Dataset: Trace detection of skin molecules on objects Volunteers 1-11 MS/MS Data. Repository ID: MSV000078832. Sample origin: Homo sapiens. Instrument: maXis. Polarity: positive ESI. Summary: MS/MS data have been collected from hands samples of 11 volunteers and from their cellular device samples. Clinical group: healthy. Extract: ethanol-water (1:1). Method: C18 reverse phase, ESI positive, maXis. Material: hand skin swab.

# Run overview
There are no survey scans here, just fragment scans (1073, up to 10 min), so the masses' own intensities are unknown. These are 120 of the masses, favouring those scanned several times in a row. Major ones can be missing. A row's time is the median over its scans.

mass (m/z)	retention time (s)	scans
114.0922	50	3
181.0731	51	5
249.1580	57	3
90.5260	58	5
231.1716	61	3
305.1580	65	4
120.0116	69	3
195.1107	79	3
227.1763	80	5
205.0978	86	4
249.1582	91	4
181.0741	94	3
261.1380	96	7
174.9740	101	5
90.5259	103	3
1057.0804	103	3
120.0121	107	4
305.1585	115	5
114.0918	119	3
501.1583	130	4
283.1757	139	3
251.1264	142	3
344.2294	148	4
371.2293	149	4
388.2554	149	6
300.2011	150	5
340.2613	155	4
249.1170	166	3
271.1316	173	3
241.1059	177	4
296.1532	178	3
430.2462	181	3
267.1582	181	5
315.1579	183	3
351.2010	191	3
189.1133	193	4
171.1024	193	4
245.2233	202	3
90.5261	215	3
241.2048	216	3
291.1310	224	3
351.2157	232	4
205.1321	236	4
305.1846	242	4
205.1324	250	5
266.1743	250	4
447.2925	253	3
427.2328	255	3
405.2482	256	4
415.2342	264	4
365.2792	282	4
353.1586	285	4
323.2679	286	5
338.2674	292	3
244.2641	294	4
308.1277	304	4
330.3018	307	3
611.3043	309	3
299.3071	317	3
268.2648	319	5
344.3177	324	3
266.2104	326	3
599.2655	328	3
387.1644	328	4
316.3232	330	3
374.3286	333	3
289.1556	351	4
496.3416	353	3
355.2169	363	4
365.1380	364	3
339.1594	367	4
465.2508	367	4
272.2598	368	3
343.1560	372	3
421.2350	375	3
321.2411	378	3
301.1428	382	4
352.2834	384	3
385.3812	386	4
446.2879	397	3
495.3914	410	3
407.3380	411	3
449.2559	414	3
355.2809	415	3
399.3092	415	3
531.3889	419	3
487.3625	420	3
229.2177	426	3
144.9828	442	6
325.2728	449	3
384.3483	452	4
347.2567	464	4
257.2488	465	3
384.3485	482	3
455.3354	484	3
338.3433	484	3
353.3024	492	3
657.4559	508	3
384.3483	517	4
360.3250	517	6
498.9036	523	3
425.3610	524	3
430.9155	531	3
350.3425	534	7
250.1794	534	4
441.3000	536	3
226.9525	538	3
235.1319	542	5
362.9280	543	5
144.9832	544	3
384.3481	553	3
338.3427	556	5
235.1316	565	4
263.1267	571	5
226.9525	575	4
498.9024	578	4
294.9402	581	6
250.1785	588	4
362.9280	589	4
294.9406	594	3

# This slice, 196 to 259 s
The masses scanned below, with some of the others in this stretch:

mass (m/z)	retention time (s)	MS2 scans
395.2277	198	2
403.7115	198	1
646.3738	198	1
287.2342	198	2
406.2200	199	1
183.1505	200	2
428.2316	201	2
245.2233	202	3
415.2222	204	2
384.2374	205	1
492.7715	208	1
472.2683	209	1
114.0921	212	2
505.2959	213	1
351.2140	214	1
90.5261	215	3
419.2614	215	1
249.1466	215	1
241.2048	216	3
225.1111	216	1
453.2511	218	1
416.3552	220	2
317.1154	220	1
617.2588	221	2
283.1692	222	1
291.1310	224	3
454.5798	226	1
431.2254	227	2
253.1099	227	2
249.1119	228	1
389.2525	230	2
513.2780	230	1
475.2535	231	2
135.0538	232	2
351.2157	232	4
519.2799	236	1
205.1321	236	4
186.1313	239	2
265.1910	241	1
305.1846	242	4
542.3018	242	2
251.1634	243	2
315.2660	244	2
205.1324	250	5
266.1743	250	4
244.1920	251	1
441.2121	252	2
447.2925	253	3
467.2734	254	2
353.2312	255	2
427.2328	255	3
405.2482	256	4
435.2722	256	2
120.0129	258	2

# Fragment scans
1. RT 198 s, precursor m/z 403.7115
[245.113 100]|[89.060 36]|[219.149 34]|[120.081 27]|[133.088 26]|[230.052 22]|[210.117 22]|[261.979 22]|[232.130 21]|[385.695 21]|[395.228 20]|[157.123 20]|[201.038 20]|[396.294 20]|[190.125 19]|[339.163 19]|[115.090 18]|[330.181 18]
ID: Precursor loses H2O to 385.695. Small ions: 157.123 C9H17O2+, 120.081 C8H10N+, 89.060 C4H9O2+. Often a marker: 120.081 (phenylalanine immonium), 89.060 (polyethylene glycol unit); isomers are possible. No formula scored well. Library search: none.

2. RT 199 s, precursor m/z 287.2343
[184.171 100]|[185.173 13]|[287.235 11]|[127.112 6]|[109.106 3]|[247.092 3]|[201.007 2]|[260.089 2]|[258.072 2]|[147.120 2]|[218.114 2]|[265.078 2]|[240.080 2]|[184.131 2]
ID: Small ions: 127.112 C8H15O+. Candidate ion formulas, none certain: C15H31N2O3+, score 0.18. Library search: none.

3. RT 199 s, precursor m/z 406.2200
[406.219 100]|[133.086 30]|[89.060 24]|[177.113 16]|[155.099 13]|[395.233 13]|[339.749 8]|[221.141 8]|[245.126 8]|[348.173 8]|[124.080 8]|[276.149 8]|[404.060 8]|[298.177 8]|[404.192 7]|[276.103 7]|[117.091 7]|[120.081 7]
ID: Small ions: 133.086 C6H13O3+, 120.081 C8H10N+, 89.060 C4H9O2+. Often a marker: 133.086 (polyethylene glycol unit), 120.081 (phenylalanine immonium), 89.060 (polyethylene glycol unit); isomers are possible. No formula scored well. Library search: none.

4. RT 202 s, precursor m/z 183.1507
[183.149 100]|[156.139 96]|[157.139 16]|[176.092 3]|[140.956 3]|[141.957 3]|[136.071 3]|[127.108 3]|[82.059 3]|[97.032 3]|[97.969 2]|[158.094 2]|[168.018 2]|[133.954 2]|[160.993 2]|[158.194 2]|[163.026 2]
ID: Likely formula C10H18N2O ([M+H]+, ion C10H19N2O+). A better scan would help confirm this.
Peak formulas, by exact mass:
156.139 = C9H18NO+ (HCN lost)
183.149 = C10H19N2O+ precursor

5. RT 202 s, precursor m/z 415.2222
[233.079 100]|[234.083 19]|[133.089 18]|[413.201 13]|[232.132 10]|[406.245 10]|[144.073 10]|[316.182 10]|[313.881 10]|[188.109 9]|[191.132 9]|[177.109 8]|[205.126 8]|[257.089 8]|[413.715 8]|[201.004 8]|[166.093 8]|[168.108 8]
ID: No formula scored well. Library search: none.

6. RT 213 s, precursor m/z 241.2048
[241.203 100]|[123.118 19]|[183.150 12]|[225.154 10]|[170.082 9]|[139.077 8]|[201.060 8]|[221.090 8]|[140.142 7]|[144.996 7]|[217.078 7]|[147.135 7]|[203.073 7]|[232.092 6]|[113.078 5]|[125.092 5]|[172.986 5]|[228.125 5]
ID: No formula scored well. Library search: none.

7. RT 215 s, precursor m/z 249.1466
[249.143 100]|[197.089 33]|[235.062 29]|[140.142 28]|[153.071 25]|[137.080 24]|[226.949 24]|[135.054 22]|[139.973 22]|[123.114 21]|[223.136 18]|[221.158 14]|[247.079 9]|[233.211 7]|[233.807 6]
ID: Small ions: 140.142 C9H18N+. No formula scored well. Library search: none.

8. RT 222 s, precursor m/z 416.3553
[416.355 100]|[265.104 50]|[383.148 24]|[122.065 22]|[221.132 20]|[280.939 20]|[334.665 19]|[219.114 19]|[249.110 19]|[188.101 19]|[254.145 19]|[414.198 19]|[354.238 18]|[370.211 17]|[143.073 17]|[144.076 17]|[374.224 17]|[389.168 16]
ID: Best ion formula, uncertain: C27H46NO2+. Much of the strong signal is not assigned to this ion.

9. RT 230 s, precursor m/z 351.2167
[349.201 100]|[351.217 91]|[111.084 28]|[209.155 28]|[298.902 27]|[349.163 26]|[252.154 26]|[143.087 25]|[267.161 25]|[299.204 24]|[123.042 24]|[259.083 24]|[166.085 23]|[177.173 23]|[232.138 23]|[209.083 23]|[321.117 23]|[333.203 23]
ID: Precursor loses H2O to 333.203. No formula scored well. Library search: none.

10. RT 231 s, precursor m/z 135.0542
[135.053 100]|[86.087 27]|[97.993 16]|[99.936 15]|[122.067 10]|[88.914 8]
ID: Best ion formula, uncertain: C5H8N2NaO+. This ion alone may not settle the call.

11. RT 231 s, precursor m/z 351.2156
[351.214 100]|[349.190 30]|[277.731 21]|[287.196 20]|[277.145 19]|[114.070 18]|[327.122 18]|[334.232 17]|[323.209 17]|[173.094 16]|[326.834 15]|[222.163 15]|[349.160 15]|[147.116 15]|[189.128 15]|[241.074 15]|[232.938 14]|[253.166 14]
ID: Precursor loses CH2O2 + H2O to 287.196. Small ions: 147.116 C11H15+. No formula scored well. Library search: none.

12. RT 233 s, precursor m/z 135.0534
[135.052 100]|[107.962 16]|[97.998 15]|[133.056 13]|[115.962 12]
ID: Best ion formula, uncertain: C5H8N2NaO+. This ion alone may not settle the call.

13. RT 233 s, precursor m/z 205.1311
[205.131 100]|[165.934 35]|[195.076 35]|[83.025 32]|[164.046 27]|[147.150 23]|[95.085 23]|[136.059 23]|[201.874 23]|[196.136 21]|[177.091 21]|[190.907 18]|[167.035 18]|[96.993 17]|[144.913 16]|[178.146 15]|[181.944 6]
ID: Small ions: 95.085 C7H11+. No formula scored well. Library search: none.

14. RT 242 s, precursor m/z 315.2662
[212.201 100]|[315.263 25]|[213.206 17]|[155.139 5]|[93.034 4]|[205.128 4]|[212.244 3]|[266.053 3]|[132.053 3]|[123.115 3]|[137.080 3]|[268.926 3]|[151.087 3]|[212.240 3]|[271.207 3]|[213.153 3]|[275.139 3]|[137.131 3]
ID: The ion is C17H35N2O3+. A better scan would help confirm this.
Peak formulas, by exact mass:
93.034 = C6H5O+
212.201 = C13H26NO+ (C4H9NO2 lost)
315.263 = C17H35N2O3+ precursor
Candidates for C17H34N2O3 [M+H]+, with the chance of each:
2-[3-(decanoylamino)propyl-dimethylazaniumyl]acetate, CCCCCCCCCC(=O)NCCC[N+](C)(C)CC(=O)[O-], p=47%
none of these, p=53%

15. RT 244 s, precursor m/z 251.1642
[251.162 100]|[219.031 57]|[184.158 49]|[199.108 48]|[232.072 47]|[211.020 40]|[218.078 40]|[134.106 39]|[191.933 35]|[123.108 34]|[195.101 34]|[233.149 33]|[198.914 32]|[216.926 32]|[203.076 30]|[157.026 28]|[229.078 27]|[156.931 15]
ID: Best ion formula, uncertain: C13H24NaO3+. This ion alone may not settle the call. Much of the strong signal is not assigned to this ion.

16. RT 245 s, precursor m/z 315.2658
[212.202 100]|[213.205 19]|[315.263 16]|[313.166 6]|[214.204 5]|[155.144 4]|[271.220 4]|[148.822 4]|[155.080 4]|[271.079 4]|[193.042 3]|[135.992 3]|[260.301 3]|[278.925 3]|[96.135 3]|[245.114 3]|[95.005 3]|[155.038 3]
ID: The ion is C17H35N2O3+. A better scan would help confirm this.
Peak formulas, by exact mass:
212.202 = C13H26NO+ (C4H9NO2 lost)
315.263 = C17H35N2O3+ precursor
Candidates for C17H34N2O3 [M+H]+, with the chance of each:
2-[3-(decanoylamino)propyl-dimethylazaniumyl]acetate, CCCCCCCCCC(=O)NCCC[N+](C)(C)CC(=O)[O-], p=42%
none of these, p=58%

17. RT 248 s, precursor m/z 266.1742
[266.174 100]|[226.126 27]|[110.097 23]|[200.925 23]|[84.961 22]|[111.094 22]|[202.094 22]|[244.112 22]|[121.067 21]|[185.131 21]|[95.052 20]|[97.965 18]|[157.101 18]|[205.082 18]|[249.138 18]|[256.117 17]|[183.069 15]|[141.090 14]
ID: Best ion formula, uncertain: C13H25NNaO3+. This ion alone may not settle the call. Much of the strong signal is not assigned to this ion.

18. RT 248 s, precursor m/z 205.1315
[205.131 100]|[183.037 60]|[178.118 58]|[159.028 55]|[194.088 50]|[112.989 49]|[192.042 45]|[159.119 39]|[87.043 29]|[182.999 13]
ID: Precursor loses HCN to 178.118. No formula scored well. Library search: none.

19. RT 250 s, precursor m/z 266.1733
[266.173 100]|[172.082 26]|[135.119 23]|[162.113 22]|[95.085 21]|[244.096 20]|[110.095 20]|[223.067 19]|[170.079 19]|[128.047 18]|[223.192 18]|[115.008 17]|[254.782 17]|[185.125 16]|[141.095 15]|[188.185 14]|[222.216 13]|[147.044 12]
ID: Best ion formula, uncertain: C13H25NNaO3+. This ion alone may not settle the call.

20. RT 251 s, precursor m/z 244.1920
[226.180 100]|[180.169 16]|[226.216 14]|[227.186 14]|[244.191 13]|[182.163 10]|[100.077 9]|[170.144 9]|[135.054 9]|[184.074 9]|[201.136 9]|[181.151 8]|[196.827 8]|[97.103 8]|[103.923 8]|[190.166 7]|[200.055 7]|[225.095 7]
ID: Likely formula C13H25NO3 ([M+H]+, ion C13H26NO3+).
Peak formulas, by exact mass:
100.077 = C5H10NO+ (C8H16O2 lost)
226.180 = C13H24NO2+ (H2O lost)
244.191 = C13H26NO3+ precursor

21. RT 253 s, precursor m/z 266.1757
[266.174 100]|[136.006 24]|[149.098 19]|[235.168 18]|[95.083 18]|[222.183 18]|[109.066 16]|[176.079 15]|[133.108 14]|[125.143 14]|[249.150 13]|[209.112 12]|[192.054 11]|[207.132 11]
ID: Appears at about the same time as scan 20, and together they fit one molecule, C13H25NO3, as [M+H]+ there and [M+Na]+ here. That would make the ion C13H25NNaO3+.

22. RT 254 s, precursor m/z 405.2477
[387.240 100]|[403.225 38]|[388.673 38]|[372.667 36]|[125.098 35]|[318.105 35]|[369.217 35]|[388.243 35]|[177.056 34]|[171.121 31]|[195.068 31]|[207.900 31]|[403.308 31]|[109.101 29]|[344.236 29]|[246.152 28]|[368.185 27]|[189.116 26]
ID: Likely formula C21H34F2O5 ([M+H]+, ion C21H35F2O5+). Much of the strong signal is not assigned to this ion.

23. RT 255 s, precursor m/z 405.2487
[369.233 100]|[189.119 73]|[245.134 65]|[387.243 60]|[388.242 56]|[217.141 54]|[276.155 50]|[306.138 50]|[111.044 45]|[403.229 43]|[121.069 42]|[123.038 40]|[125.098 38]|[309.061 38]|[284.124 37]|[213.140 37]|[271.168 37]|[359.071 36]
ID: Best ion formula, uncertain: C21H35F2O5+. A better scan would help confirm this. Much of the strong signal is not assigned to this ion.

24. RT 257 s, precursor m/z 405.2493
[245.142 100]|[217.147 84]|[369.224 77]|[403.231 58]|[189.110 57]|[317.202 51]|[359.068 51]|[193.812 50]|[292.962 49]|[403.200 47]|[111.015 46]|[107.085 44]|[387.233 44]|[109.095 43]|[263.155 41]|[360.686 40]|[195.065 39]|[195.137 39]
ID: Best ion formula, uncertain: C21H35F2O5+. A better scan would help confirm this. Much of the strong signal is not assigned to this ion.

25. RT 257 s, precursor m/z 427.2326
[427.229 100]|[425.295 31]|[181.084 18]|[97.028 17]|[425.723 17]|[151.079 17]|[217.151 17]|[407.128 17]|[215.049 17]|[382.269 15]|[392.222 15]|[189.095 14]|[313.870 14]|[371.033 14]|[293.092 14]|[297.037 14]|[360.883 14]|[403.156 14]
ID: Elutes with scan 22, and together they fit one molecule, C21H34F2O5, as [M+H]+ there and [M+Na]+ here. So this ion is probably C21H34F2NaO5+.

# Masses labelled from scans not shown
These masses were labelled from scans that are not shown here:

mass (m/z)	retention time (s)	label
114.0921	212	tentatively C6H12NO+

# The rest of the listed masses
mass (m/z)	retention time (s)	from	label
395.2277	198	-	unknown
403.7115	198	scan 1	unknown
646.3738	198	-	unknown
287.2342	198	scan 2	unknown
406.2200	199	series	likely an ethoxylated polymer, in a series with steps of C2H4O
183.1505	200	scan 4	probably C10H18N2O [M+H]+
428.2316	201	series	likely an ethoxylated polymer, in a series with steps of C2H4O
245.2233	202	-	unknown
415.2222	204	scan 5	unknown
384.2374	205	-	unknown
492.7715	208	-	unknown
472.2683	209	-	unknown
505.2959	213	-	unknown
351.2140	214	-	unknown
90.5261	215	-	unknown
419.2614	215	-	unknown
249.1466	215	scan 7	unknown
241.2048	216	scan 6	unknown
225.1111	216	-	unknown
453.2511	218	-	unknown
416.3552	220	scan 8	tentatively C27H46NO2+ (the spectrum may be mixed)
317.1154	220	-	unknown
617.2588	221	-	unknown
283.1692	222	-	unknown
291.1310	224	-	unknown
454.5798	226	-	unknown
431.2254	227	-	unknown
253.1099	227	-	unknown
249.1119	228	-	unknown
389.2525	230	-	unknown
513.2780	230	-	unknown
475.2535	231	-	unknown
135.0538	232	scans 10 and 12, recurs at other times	tentatively C5H8N2NaO+ (perhaps background, or a peak's tail)
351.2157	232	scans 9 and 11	unknown
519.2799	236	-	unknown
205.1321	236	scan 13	unknown
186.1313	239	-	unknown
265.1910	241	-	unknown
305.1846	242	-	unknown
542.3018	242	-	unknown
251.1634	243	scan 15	tentatively C13H24NaO3+ (the spectrum may be mixed)
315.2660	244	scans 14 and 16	probably C17H35N2O3+
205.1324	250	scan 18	unknown
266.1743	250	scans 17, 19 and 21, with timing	probably [M+Na]+ of the molecule that gives 244.1920 (C13H25NO3)
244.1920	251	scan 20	probably C13H25NO3 [M+H]+
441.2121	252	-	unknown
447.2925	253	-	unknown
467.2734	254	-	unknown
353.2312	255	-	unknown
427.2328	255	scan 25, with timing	probably [M+Na]+ of the molecule that gives 405.2482 (C21H34F2O5)
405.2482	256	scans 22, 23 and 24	probably C21H34F2O5 [M+H]+ (the spectrum may be mixed)
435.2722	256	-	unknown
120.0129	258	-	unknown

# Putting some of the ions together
- At 251 s, 2 masses probably come from one molecule, C13H25NO3: 244.1920 [M+H]+ and 266.1743 [M+Na]+.
- At 256 s, 2 masses probably come from one molecule, C21H34F2O5: 405.2482 [M+H]+ and 427.2328 [M+Na]+.